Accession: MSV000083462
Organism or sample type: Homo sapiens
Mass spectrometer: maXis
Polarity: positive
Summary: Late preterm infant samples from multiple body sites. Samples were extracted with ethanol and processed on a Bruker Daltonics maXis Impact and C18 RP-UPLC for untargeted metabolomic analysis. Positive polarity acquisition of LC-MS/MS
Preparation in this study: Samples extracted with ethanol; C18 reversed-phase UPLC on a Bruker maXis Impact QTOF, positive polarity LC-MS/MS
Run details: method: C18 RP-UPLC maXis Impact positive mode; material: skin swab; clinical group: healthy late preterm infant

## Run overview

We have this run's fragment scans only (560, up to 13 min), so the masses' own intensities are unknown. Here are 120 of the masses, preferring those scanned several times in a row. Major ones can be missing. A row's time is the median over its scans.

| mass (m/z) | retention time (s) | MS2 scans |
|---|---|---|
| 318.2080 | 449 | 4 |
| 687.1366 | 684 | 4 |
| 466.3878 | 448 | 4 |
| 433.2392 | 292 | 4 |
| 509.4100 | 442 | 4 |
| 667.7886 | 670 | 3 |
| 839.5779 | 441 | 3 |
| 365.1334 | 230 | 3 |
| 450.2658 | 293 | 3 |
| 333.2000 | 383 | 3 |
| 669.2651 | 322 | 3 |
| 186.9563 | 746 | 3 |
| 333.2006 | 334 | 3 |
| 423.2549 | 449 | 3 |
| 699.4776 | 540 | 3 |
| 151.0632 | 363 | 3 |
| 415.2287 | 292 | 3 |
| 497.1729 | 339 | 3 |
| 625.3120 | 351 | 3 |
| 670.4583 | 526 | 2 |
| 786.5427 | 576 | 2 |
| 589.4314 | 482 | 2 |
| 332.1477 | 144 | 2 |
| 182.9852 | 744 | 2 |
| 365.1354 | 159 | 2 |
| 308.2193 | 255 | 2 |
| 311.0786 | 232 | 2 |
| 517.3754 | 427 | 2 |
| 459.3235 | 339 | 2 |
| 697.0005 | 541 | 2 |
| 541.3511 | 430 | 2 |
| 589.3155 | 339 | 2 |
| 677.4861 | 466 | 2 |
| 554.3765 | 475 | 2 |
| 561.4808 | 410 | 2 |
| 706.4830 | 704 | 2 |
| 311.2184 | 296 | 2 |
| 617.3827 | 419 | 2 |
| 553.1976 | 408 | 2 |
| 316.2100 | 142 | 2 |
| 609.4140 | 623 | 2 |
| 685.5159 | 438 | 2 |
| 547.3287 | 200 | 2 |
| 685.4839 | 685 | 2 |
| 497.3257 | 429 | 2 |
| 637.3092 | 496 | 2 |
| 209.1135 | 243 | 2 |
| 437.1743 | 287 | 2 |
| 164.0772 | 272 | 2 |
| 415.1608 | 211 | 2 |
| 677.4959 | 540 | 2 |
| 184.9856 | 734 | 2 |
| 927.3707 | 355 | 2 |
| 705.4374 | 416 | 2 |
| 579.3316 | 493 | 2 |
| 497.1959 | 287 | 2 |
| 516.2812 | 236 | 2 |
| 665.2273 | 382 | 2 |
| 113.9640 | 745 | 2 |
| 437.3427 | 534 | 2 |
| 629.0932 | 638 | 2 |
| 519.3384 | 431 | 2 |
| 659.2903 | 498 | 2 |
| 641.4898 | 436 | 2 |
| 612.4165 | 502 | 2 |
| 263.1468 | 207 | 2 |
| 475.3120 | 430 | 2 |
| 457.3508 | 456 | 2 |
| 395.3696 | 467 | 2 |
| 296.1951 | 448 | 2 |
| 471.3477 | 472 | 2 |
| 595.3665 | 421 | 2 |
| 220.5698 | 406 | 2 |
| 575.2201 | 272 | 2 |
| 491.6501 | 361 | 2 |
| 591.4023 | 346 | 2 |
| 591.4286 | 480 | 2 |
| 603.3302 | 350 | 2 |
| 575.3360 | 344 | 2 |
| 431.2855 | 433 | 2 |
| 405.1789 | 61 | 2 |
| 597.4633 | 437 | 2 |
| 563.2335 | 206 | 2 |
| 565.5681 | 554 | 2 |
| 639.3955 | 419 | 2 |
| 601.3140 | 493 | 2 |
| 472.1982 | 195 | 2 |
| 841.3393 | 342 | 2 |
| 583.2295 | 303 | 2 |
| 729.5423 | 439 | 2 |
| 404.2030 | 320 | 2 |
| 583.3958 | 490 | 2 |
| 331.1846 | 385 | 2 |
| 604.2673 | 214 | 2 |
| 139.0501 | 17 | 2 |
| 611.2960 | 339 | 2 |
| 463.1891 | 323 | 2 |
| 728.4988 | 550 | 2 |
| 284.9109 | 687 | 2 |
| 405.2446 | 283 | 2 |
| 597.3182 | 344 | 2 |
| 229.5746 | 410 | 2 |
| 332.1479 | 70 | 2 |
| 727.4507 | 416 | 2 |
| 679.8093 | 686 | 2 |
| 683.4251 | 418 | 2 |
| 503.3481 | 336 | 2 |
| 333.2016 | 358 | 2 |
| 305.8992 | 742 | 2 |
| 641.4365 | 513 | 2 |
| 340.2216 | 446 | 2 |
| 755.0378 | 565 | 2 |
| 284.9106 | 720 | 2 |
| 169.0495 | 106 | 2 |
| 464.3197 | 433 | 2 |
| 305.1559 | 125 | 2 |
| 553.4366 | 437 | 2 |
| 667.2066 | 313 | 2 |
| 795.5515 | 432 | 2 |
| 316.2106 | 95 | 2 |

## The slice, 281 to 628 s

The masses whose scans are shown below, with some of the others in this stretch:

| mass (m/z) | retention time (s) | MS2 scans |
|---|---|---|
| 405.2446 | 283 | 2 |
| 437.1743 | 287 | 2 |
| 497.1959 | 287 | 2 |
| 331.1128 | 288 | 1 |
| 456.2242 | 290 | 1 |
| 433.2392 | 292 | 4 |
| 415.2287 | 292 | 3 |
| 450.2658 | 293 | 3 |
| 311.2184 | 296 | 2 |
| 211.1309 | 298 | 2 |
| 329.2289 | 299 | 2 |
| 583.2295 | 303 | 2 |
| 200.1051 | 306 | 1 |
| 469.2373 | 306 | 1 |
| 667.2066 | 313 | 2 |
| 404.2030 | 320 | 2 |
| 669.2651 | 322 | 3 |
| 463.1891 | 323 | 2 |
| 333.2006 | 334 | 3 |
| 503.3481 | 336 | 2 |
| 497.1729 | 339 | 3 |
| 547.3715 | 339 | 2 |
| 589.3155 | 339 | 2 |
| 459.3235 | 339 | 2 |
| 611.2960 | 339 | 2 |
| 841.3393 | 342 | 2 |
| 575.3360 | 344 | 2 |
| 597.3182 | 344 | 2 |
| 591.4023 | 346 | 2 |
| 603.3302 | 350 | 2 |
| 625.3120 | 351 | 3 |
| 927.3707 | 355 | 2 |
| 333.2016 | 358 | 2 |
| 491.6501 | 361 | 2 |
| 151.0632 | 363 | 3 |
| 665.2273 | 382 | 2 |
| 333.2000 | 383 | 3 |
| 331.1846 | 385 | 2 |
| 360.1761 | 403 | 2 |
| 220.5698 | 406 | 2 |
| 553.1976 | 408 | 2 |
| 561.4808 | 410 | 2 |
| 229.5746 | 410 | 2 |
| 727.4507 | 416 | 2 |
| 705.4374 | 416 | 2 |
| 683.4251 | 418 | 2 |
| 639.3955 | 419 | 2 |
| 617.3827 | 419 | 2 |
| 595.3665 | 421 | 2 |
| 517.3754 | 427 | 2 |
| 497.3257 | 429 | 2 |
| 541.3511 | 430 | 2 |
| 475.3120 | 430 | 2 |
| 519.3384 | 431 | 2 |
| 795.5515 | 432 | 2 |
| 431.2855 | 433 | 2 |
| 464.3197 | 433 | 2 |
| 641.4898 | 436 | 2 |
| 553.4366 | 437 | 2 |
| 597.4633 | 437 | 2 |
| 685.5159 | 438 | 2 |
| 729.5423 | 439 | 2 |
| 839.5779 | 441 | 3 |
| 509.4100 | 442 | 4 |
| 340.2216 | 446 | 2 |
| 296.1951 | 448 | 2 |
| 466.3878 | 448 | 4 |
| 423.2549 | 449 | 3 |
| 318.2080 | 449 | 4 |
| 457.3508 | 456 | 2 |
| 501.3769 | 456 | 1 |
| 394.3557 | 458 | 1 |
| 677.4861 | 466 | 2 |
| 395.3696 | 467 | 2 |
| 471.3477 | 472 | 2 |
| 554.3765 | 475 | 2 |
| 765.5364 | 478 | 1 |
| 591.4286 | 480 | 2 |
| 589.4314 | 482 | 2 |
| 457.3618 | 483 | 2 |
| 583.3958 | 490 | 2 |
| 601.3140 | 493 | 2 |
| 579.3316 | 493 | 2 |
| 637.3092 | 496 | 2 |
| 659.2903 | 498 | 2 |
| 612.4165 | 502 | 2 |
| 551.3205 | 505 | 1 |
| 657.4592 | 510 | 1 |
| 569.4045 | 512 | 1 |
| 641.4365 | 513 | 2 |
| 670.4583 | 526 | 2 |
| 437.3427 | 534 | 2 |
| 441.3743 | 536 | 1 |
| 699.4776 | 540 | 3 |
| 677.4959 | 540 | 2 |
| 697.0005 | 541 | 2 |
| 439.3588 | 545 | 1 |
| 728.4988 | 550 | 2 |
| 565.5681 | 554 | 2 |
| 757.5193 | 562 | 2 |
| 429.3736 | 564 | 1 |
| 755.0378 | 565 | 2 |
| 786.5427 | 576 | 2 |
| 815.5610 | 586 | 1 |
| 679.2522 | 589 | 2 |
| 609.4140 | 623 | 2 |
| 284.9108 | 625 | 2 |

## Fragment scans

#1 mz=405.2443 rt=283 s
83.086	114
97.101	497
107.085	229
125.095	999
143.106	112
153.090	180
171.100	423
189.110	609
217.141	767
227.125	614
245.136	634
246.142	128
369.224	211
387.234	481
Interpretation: Best ion formula, uncertain: C20H37O8+.
Assigned peaks: 369.224 C20H33O6+ | 217.141 C11H21O4+ | 189.110 C9H17O4+ | 171.100 C9H15O3+ | 153.090 C9H13O2+ | 143.106 C8H15O2+ | 125.095 C8H13O+ | 107.085 C8H11+ | 97.101 C7H13+ | 83.086 C6H11+

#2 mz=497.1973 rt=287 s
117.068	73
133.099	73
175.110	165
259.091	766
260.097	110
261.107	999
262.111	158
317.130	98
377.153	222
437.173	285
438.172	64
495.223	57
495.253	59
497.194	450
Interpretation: Composition C22H34NaO11+; not identified further. A better scan would help confirm this.

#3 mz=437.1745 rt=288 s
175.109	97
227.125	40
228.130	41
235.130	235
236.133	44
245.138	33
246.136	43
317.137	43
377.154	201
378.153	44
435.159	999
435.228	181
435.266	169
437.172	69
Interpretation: Ion C20H30NaO9+, likely [M+Na]+ of C20H30O9; structure open.

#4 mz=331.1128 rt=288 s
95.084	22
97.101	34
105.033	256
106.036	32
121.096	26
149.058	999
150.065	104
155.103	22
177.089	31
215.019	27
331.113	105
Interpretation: Ion C16H20NaO6+, likely [M+Na]+ of C16H20O6; structure open. Estimated probability 0.84.
Possible structures for C16H20O6 [M+Na]+ (probability): 2-[2-(2-prop-2-enoyloxyethoxy)ethoxy]ethyl benzoate, C=CC(=O)OCCOCCOCCOC(=O)c1ccccc1: 0.09 | CCOC(=O)CC1(C2(c3ccccc3)OCCO2)OCCO1: 0.08 | none of these: 0.83
Assigned peaks: 331.113 C16H20NaO6+ (precursor) | 105.033 C7H5O+

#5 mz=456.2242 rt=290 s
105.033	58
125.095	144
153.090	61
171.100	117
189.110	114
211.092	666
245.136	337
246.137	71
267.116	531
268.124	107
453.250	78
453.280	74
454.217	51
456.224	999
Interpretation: Best ion formula, uncertain: C21H36NaO9+. The selected precursor is its M+1 isotope peak. Estimated probability 0.55.

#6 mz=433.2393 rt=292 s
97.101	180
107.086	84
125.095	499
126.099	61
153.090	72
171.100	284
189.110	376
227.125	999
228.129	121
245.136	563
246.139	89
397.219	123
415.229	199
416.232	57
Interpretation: Best ion formula, uncertain: C21H37O9+. A better scan would help confirm this. Some main peaks are unassigned, so the spectrum may be mixed.

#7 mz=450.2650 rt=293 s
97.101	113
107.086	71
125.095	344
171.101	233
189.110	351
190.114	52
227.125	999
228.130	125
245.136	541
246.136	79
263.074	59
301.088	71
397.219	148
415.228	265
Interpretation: Composition C21H40NO9+; not identified further.

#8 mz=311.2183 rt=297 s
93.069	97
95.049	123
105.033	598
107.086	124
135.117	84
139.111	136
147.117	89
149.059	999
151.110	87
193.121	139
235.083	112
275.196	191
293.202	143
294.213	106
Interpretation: Composition C18H31O4+; not identified further. A better scan would help confirm this. Estimated probability 0.92.
Assigned peaks: 193.121 C12H17O2+ | 149.059 C9H9O2+ | 147.117 C11H15+ | 139.111 C9H15O+ | 135.117 C10H15+ | 107.086 C8H11+ | 105.033 C7H5O+ | 95.049 C6H7O+ | 93.069 C7H9+

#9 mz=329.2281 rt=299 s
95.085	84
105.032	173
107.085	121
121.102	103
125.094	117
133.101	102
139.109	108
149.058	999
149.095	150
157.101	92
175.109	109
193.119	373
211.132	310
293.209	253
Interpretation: A weak lead: FA 18:2;O3, C18H32O5, [M+H]+. Estimated probability 0.57.
Assigned peaks: 293.209 C18H29O3+ | 211.132 C12H19O3+ | 157.101 C12H13+ | 149.095 C10H13O+ | 149.058 C9H9O2+ | 133.101 C10H13+ | 121.102 C9H13+ | 107.085 C8H11+ | 105.032 C7H5O+ | 95.085 C7H11+

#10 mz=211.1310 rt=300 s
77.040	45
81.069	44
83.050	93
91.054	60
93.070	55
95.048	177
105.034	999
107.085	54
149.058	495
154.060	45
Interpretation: Best ion formula, uncertain: C12H19O3+. A better scan would help confirm this. Estimated probability 0.86.
Assigned peaks: 149.058 C9H9O2+ | 107.085 C8H11+ | 105.034 C7H5O+ | 95.048 C6H7O+ | 93.070 C7H9+ | 91.054 C7H7+ | 83.050 C5H7O+ | 81.069 C6H9+ | 77.040 C6H5+

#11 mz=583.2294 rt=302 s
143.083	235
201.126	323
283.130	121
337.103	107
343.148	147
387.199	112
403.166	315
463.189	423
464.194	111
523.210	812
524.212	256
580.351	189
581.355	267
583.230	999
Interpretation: Best ion formula, uncertain: C26H40NaO13+. A better scan would help confirm this.

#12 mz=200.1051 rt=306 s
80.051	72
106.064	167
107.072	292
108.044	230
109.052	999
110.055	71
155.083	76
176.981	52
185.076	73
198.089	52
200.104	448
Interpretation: [M+H]+ of C13H13NO; a weak lead is 3-(4-methylanilino)phenol, Cc1ccc(Nc2cccc(O)c2)cc1 or something close to it. Estimated probability 0.50.
Assigned peaks: 108.044 C6H6NO+ | 106.064 C7H8N+ | 80.051 C5H6N+

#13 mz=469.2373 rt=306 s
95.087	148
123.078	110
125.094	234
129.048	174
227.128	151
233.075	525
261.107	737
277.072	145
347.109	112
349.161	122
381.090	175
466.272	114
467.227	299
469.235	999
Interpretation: Fragments with one fitting formula: 95.087 C7H11+. No formula scored well. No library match.

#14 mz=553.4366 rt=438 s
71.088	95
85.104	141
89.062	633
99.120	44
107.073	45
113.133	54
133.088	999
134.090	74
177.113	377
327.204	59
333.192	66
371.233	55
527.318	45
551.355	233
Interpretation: Ion C29H61O9+, likely [M+H]+ of C29H60O9; structure open. A better scan would help confirm this. Estimated probability 0.87.
Possible structures for C29H60O9 [M+H]+ (probability): CCCCCCCCCCCCCOCCOCCOCCOCCOCCOCCOCCOCCO: 0.19 | none of these: 0.81
Assigned peaks: 327.204 C14H31O8+ | 177.113 C8H17O4+ | 133.088 C6H13O3+ | 113.133 C8H17+ | 89.062 C4H9O2+

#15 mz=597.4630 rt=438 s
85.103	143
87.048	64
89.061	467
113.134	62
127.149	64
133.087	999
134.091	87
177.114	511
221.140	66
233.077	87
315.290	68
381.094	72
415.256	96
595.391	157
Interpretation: Ion C31H65O10+, likely [M+H]+ of C31H64O10; structure open. Estimated probability 0.87. Class: Organooxygen compounds. A better scan would help confirm this.
Possible structures for C31H64O10 [M+H]+ (probability): CCCCCCCCCCCCCOCCOCCOCCOCCOCCOCCOCCOCCOCCO: 0.21 | CC(C)CCCCCCCCCCOCCOCCOCCOCCOCCOCCOCCOCCOCCO: 0.03 | CCCCCCCCCCC(C)COCCOCCOCCOCCOCCOCCOCCOCCOCCO: 0.03 | none of these: 0.73
Assigned peaks: 415.256 C18H39O10+ | 315.290 C19H39O3+ | 221.140 C10H21O5+ | 177.114 C8H17O4+ | 133.087 C6H13O3+ | 127.149 C9H19+ | 113.134 C8H17+ | 89.061 C4H9O2+ | 85.103 C6H13+

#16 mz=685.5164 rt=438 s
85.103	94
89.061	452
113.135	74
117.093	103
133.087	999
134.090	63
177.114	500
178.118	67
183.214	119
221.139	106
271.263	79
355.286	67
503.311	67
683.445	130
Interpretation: Ion C35H73O12+, likely [M+H]+ of C35H72O12; structure open. Estimated probability 0.89.
Possible structures for C35H72O12 [M+H]+ (probability): CCCCCCCCCCCCCOCCOCCOCCOCCOCCOCCOCCOCCOCCOCCOCCO: 0.42 | CC(C)CCCCCCCCCCOCCOCCOCCOCCOCCOCCOCCOCCOCCOCCOCCO: 0.05 | none of these: 0.53
Assigned peaks: 503.311 C22H47O12+ | 355.286 C21H39O4+ | 271.263 C17H35O2+ | 221.139 C10H21O5+ | 177.114 C8H17O4+ | 133.087 C6H13O3+ | 117.093 C6H13O2+ | 89.061 C4H9O2+ | 85.103 C6H13+

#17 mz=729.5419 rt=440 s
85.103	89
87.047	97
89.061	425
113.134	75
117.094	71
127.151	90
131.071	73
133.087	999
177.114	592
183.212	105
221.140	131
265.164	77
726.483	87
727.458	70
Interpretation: Best ion formula, uncertain: C37H77O13+. This ion alone may not settle the call. Estimated probability 0.81.
Assigned peaks: 265.164 C12H25O6+ | 221.140 C10H21O5+ | 183.212 C13H27+ | 177.114 C8H17O4+ | 133.087 C6H13O3+ | 131.071 C6H11O3+ | 113.134 C8H17+ | 89.061 C4H9O2+ | 85.103 C6H13+

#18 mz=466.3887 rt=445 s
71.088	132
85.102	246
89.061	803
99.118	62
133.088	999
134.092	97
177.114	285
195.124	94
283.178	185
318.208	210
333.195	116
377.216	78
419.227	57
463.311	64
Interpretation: Fragments with one fitting formula: 99.118 C7H15+, 89.061 C4H9O2+, 85.102 C6H13+. No formula scored well. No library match.

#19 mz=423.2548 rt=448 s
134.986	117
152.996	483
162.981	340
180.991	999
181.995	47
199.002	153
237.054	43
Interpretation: [M+H]+ of C20H39O7P; best candidate, uncertain: dibutyl 2-dibutoxyphosphorylbutanedioate, CCCCOC(=O)CC(C(=O)OCCCC)P(=O)(OCCCC)OCCCC. A better scan would help confirm this. Estimated probability 0.55.
Possible structures for C20H39O7P [M+H]+ (probability): dibutyl 2-dibutoxyphosphorylbutanedioate, CCCCOC(=O)CC(C(=O)OCCCC)P(=O)(OCCCC)OCCCC: 0.55 | none of these: 0.45
Assigned peaks: 237.054 C8H14O6P+ | 180.991 C4H6O6P+ | 162.981 C4H4O5P+ | 152.996 C3H6O5P+ | 134.986 C3H4O4P+

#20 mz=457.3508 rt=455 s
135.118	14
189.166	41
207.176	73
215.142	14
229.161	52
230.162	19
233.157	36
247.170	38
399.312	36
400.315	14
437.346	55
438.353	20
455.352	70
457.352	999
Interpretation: Best ion formula, uncertain: C24H50NaO6+. This ion alone may not settle the call.

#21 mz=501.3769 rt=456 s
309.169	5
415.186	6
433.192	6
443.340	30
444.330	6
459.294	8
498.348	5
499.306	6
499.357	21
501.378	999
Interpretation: Ranked ion formulas (unconfirmed): C32H53O2S+, score 0.08. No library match.

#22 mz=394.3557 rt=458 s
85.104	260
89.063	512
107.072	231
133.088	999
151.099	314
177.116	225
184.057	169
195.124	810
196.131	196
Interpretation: Composition C21H48NO5+; not identified further. A better scan would help confirm this. Estimated probability 0.95.
Assigned peaks: 195.124 C8H19O5+ | 151.099 C6H15O4+

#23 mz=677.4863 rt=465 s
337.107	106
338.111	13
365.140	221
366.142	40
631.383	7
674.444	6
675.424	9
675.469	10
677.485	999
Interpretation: Best ion formula, uncertain: C34H70NaO11+. This ion alone may not settle the call.

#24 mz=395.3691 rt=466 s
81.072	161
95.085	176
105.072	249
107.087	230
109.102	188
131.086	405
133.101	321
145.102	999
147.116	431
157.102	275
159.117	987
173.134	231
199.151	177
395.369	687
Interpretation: Best ion formula, uncertain: C29H47+. Estimated probability 0.88.
Possible structures (probability): Ikshusterol, CCC(CCC(C)C1CCC2C3C(O)C=C4CC(O)CCC4(C)C3CCC12C)C(C)C as [M+H-2H2O]+: 0.19 | Stigmast-4-ene-3,6-diol, CCC(CCC(C)C1CCC2C3CC(O)C4=CC(O)CCC4(C)C3CCC12C)C(C)C as [M+H-2H2O]+: 0.04 | CCC(CCC(C)C1CCC2C3C=CC4=CC=CCC4(C)C3CCC12C)C(C)C as [M+H]+: 0.04 | none of these: 0.73
Assigned peaks: 395.369 C29H47+ (precursor) | 173.134 C13H17+ | 159.117 C12H15+ | 157.102 C12H13+ | 147.116 C11H15+ | 145.102 C11H13+ | 133.101 C10H13+ | 131.086 C10H11+ | 109.102 C8H13+ | 107.087 C8H11+ | 95.085 C7H11+ | 81.072 C6H9+

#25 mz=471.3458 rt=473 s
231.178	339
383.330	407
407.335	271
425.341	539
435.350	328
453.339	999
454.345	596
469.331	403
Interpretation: Likely enoxolone, CC1(C(=O)O)CCC2(C)CCC3(C)C(=CC(=O)C4C5(C)CCC(O)C(C)(C)C5CCC43C)C2C1 (C30H46O4, [M+H]+). Estimated probability 0.79.
Possible structures for C30H46O4 [M+H]+ (probability): enoxolone, CC1(C(=O)O)CCC2(C)CCC3(C)C(=CC(=O)C4C5(C)CCC(O)C(C)(C)C5CCC43C)C2C1: 0.79 | Gypsogenin, CC1(C)CCC2(C(=O)O)CCC3(C)C(=CCC4C5(C)CCC(O)C(C)(C=O)C5CCC43C)C2C1: 0.04 | none of these: 0.17
Assigned peaks: 453.339 C30H45O3+ | 425.341 C29H45O2+ | 407.335 C29H43O+ | 383.330 C27H43O+

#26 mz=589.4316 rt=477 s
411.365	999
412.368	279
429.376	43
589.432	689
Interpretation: [M+Na]+ of C30H62O9; a weak lead is CCCCCCCCCCCCCCOCCOCCOCCOCCOCCOCCOCCOCCO or something close to it. This ion alone may not settle the call. Estimated probability 0.53.
Assigned peaks: 589.432 C30H62NaO9+ (precursor) | 429.376 C29H49O2+

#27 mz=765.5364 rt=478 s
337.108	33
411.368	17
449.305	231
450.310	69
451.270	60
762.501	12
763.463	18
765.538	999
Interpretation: Best ion formula, uncertain: C42H79NaO8P+. This ion alone may not settle the call. Estimated probability 0.67.

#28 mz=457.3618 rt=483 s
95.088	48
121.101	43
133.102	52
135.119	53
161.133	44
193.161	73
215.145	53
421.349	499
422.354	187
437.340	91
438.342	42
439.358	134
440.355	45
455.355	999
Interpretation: Best ion formula, uncertain: C30H47O3+. The selected precursor is its M+2 isotope peak. Estimated probability 0.67.

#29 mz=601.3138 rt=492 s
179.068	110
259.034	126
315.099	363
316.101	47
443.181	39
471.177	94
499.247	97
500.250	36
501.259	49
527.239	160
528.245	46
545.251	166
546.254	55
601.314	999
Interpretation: Ion C28H51NaO10P+, likely [M+Na]+ of C28H51O10P; structure open. A better scan would help confirm this. Estimated probability 0.78.
Assigned peaks: 601.314 C28H51NaO10P+ (precursor) | 545.251 C24H43NaO10P+ | 527.239 C24H41NaO9P+ | 471.177 C20H33NaO9P+ | 443.181 C19H33NaO8P+ | 179.068 C8H12NaO3+

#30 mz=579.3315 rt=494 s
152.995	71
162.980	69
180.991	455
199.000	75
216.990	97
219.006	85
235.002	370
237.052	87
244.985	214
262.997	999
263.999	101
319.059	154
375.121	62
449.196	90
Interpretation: Appears at about the same time as scan 29, and together they fit one molecule, C28H51O10P, as [M+Na]+ there and [M+H]+ here. The ion is then C28H52O10P+.
Possible structures for C28H51O10P [M+H]+ (probability): CCCCOC(=O)CC(C(=O)OCCCC)P(=O)(OCCCC)C(CC(=O)OCCCC)C(=O)OCCCC (in silico): 0.13 | none of these: 0.87
Assigned peaks: 449.196 C20H34O9P+ | 244.985 C8H6O7P+ | 216.990 C7H6O6P+ | 199.000 C4H8O7P+ | 180.991 C4H6O6P+ | 162.980 C4H4O5P+ | 152.995 C3H6O5P+

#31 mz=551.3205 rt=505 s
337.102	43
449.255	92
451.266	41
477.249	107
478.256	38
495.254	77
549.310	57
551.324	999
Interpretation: Best ion formula, uncertain: C28H48NaO9+. This ion alone may not settle the call. Estimated probability 0.65.
Assigned peaks: 551.324 C28H48NaO9+ (precursor) | 495.254 C24H40NaO9+ | 477.249 C24H38NaO8+

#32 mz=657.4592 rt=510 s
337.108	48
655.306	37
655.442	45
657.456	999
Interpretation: Best ion formula, uncertain: C34H66NaO10+. A better scan would help confirm this.

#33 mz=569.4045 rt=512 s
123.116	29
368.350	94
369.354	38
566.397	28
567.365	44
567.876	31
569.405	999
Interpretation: Composition C30H58NaO8+; not identified further. This ion alone may not settle the call.

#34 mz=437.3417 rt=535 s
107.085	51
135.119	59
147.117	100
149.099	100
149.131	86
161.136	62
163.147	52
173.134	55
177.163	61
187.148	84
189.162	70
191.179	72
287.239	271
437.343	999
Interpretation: Best ion formula, uncertain: C30H45O2+. Estimated probability 0.85.
Assigned peaks: 437.343 C30H45O2+ (precursor) | 287.239 C20H31O+ | 191.179 C14H23+ | 187.148 C14H19+ | 177.163 C13H21+ | 173.134 C13H17+ | 163.147 C12H19+ | 149.131 C11H17+ | 147.117 C11H15+ | 107.085 C8H11+

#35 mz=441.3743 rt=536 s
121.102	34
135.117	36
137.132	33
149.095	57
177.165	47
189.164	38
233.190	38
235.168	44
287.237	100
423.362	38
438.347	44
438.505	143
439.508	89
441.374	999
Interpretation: Composition C30H49O2+; not identified further. Estimated probability 1.00.
Assigned peaks: 441.374 C30H49O2+ (precursor) | 423.362 C30H47O+ | 287.237 C20H31O+ | 235.168 C15H23O2+ | 233.190 C16H25O+ | 189.164 C14H21+ | 177.165 C13H21+ | 149.095 C10H13O+ | 137.132 C10H17+ | 135.117 C10H15+ | 121.102 C9H13+

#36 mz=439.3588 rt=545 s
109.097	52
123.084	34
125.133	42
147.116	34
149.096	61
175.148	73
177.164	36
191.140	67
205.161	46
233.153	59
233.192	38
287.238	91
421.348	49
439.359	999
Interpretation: Best ion formula, uncertain: C30H47O2+. Estimated probability 0.86.
Possible structures (probability): Olean-12-ene-3,11-dione, CC1(C)CCC2(C)CCC3(C)C(=CC(=O)C4C5(C)CCC(=O)C(C)(C)C5CCC43C)C2C1 as [M+H]+: 0.11 | CC(C)C1CCC2(C)CCC3(C)C(=CCC4C5(C)CCC(=O)C(C)(C=O)C5CCC43C)C12 as [M+H]+: 0.10 | Soyasapogenol E, CC1(C)CC(=O)C2(C)CCC3(C)C(=CCC4C5(C)CCC(O)C(C)(CO)C5CCC43C)C2C1 as [M+H-H2O]+: 0.06 | CC1CCC2(C)CCC3(C)C(=CC(=O)C4C5(C)CCC(=O)C(C)(C)C5CCC43C)C2C1C as [M+H]+: 0.04 | none of these: 0.69
Assigned peaks: 439.359 C30H47O2+ (precursor) | 421.348 C30H45O+ | 287.238 C20H31O+ | 233.192 C16H25O+ | 233.153 C15H21O2+ | 205.161 C14H21O+ | 177.164 C13H21+ | 175.148 C13H19+ | 149.096 C10H13O+ | 147.116 C11H15+ | 125.133 C9H17+

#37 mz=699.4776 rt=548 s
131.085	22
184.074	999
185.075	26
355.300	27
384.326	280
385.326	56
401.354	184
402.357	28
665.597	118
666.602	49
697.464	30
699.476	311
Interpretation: A weak lead: PC 30:4, C38H68NO8P, [M+H]+. The selected precursor is its M+1 isotope peak. Estimated probability 0.59.

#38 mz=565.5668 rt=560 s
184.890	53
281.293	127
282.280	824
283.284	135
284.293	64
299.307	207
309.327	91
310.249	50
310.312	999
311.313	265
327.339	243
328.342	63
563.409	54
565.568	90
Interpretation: Likely N-[2-(hexadecanoylamino)ethyl]octadecanamide, CCCCCCCCCCCCCCCCCC(=O)NCCNC(=O)CCCCCCCCCCCCCCC or a close isomer (C36H72N2O2, [M+H]+). Estimated probability 0.73.
Assigned peaks: 565.568 C36H73N2O2+ (precursor) | 327.339 C20H43N2O+ | 310.312 C20H40NO+ | 309.327 C20H41N2+ | 299.307 C18H39N2O+ | 284.293 C18H38NO+ | 282.280 C18H36NO+ | 281.293 C18H37N2+

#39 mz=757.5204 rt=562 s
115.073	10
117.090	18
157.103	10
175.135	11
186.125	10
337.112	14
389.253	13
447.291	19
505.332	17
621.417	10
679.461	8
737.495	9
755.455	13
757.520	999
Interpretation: Best ion formula, uncertain: C42H75N2NaO6P+. This ion alone may not settle the call. Estimated probability 0.82.
Assigned peaks: 757.520 C42H75N2NaO6P+ (precursor) | 186.125 C11H17NNa+ | 157.103 C12H13+ | 117.090 C6H13O2+

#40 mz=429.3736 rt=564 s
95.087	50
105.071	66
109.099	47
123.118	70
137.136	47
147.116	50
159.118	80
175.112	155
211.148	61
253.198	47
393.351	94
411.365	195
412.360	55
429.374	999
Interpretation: Ion C29H49O2+, likely [M+H]+ of C29H48O2; structure open. Estimated probability 0.85. Class: Steroids and steroid derivatives.
Possible structures for C29H48O2 [M+H]+ (probability): CCC(CCC(C)C1CCC2C3C(=O)C=C4CC(O)CCC4(C)C3CCC12C)C(C)C: 0.23 | 6alpha-hydroxystigmast-4-en-3-one, CCC(CCC(C)C1CCC2C3CC(O)C4=CC(=O)CCC4(C)C3CCC12C)C(C)C: 0.10 | CCC(CCC(C)C1CCC2C3C(C=O)=C4CC(O)CCC4(C)C3CCC12C)C(C)C: 0.05 | none of these: 0.62
Assigned peaks: 429.374 C29H49O2+ (precursor) | 411.365 C29H47O+ | 393.351 C29H45+ | 211.148 C16H19+ | 175.112 C12H15O+ | 159.118 C12H15+ | 147.116 C11H15+ | 123.118 C9H15+ | 109.099 C8H13+ | 105.071 C8H9+ | 95.087 C7H11+

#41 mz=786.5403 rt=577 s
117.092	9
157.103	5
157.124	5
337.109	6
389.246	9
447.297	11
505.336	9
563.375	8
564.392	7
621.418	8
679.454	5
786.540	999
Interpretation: Best ion formula, uncertain: C44H78NNaO7P+. This ion alone may not settle the call.

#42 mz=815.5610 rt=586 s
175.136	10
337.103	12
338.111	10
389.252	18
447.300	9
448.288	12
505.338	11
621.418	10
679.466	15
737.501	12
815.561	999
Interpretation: Best ion formula, uncertain: C46H81NaO8P+. This ion alone may not settle the call. Estimated probability 0.71.
Assigned peaks: 815.561 C46H81NaO8P+ (precursor) | 505.338 C28H51NaO4P+

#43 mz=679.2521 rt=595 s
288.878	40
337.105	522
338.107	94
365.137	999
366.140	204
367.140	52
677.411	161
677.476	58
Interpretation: Ranked ion formulas (unconfirmed): C40H39O10+, score 0.22; C38H40NaO10+, score 0.09. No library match.

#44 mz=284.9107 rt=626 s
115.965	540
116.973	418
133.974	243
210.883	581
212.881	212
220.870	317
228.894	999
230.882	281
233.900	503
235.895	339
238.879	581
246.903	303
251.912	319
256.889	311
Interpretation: Likely inorganic or metal-containing ion. Estimated probability 0.80.

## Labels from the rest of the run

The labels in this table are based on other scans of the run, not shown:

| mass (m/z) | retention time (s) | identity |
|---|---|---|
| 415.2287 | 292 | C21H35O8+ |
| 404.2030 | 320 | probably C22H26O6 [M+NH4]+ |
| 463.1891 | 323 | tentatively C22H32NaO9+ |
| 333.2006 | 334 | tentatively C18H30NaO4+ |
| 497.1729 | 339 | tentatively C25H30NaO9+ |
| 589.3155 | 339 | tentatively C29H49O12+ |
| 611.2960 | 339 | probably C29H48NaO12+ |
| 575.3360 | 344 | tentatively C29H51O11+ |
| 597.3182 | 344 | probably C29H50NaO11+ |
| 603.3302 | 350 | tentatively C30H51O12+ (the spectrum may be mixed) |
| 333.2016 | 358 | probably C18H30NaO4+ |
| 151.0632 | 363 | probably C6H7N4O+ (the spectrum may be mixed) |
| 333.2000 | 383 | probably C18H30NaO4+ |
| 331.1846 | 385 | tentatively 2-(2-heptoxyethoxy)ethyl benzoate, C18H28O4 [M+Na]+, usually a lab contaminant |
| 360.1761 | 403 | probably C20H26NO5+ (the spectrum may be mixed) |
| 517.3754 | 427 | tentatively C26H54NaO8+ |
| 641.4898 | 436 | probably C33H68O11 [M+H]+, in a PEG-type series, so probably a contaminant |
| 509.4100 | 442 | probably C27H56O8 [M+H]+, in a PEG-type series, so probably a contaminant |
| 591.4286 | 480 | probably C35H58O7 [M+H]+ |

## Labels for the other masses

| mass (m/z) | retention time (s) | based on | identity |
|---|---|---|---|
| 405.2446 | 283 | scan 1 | tentatively C20H37O8+ |
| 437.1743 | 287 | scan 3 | probably C20H30O9 [M+Na]+ |
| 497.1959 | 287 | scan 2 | probably C22H34NaO11+ |
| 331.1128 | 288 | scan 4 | probably C16H20O6 [M+Na]+ |
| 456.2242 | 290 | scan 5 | perhaps an isotope peak of C21H36NaO9+ |
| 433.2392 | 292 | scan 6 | tentatively C21H37O9+ (the spectrum may be mixed) |
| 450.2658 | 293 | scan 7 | probably C21H40NO9+ |
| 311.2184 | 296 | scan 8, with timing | probably [M+H-H2O]+ of the molecule that gives 329.2289 (tentatively FA 18:2;O3) |
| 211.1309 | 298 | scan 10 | tentatively C12H19O3+ |
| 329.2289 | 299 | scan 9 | tentatively FA 18:2;O3, C18H32O5 [M+H]+ |
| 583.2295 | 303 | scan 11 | tentatively C26H40NaO13+ |
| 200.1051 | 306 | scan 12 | tentatively 3-(4-methylanilino)phenol or an isomer, C13H13NO [M+H]+ |
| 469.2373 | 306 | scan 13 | not assigned |
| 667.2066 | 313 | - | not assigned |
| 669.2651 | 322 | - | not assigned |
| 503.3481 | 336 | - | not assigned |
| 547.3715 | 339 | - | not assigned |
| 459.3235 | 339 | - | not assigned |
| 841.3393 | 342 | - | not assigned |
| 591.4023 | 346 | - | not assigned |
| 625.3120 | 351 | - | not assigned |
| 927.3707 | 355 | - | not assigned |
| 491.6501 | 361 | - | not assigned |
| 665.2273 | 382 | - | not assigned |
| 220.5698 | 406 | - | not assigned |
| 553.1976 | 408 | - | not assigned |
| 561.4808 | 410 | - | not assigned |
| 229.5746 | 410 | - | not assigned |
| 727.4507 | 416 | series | probably an ethoxylated polymer, one of a series with steps of C2H4O |
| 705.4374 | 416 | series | probably an ethoxylated polymer, one of a series with steps of C2H4O |
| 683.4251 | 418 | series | probably an ethoxylated polymer, one of a series with steps of C2H4O |
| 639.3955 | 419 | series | probably an ethoxylated polymer, one of a series with steps of C2H4O |
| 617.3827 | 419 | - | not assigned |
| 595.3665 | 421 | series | probably an ethoxylated polymer, one of a series with steps of C2H4O |
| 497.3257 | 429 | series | probably an ethoxylated polymer, one of a series with steps of C2H4O |
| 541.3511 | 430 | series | probably an ethoxylated polymer, one of a series with steps of C2H4O |
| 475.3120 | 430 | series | probably an ethoxylated polymer, one of a series with steps of C2H4O |
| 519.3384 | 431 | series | probably an ethoxylated polymer, one of a series with steps of C2H4O |
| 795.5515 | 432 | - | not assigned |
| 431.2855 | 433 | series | probably an ethoxylated polymer, one of a series with steps of C2H4O |
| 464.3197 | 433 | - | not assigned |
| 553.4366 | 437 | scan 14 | probably C29H60O9 [M+H]+, in a PEG-type series, so probably a contaminant |
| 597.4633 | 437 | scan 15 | probably C31H64O10 [M+H]+, in a PEG-type series, so probably a contaminant |
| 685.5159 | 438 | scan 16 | probably C35H72O12 [M+H]+, in a PEG-type series, so probably a contaminant |
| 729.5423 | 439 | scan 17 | tentatively C37H77O13+, in a PEG-type series, so probably a contaminant |
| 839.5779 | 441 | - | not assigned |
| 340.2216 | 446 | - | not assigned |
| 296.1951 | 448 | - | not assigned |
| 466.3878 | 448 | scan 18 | not assigned |
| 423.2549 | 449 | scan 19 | tentatively dibutyl 2-dibutoxyphosphorylbutanedioate, C20H39O7P [M+H]+, usually a lab contaminant |
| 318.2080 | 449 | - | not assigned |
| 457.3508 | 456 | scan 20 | tentatively C24H50NaO6+ |
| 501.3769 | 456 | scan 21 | not assigned |
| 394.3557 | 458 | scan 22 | probably C21H48NO5+ |
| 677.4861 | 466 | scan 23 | tentatively C34H70NaO11+ |
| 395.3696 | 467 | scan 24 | tentatively C29H47+ |
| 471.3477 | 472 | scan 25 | likely enoxolone, C30H46O4 [M+H]+ |
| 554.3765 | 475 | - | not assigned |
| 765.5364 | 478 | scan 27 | tentatively C42H79NaO8P+ |
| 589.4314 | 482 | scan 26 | tentatively CCCCCCCCCCCCCCOCCOCCOCCOCCOCCOCCOCCOCCO or an isomer, C30H62O9 [M+Na]+, usually a lab contaminant |
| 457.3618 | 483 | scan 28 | perhaps an isotope peak of C30H47O3+ |
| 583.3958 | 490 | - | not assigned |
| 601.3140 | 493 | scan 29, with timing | probably [M+Na]+ of the molecule that gives 579.3316 (C28H51O10P) |
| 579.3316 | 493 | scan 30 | probably C28H51O10P [M+H]+ |
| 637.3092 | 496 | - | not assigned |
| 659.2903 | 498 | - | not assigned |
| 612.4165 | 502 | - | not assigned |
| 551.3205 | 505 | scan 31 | tentatively C28H48NaO9+ |
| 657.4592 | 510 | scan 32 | tentatively C34H66NaO10+ |
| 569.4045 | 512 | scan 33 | probably C30H58NaO8+ |
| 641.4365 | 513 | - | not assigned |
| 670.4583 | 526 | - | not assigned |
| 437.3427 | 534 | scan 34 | tentatively C30H45O2+ |
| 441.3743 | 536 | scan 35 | C30H49O2+ |
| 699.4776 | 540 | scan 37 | perhaps an isotope peak of C38H69NO8P+ |
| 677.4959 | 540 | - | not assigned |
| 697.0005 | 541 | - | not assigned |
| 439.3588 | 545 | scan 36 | tentatively C30H47O2+ |
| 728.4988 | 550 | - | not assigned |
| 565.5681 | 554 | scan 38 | likely N-[2-(hexadecanoylamino)ethyl]octadecanamide or an isomer, C36H72N2O2 [M+H]+, usually a lab contaminant |
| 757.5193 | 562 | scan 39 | tentatively C42H75N2NaO6P+ |
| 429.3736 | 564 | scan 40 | probably C29H48O2 [M+H]+ |
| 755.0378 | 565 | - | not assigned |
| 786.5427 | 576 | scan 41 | tentatively C44H78NNaO7P+ |
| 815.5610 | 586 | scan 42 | tentatively C46H81NaO8P+ |
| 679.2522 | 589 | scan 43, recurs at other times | not assigned (perhaps background, or a peak's tail) |
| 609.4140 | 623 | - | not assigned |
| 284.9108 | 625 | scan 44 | probably an inorganic or metal-containing ion |

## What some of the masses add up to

- At 299 s, 2 masses probably come from one molecule, tentatively FA 18:2;O3 (C18H32O5): 329.2289 [M+H]+ and 311.2184 [M+H-H2O]+.
- At 493 s, 2 masses probably come from one molecule, C28H51O10P: 579.3316 [M+H]+ and 601.3140 [M+Na]+.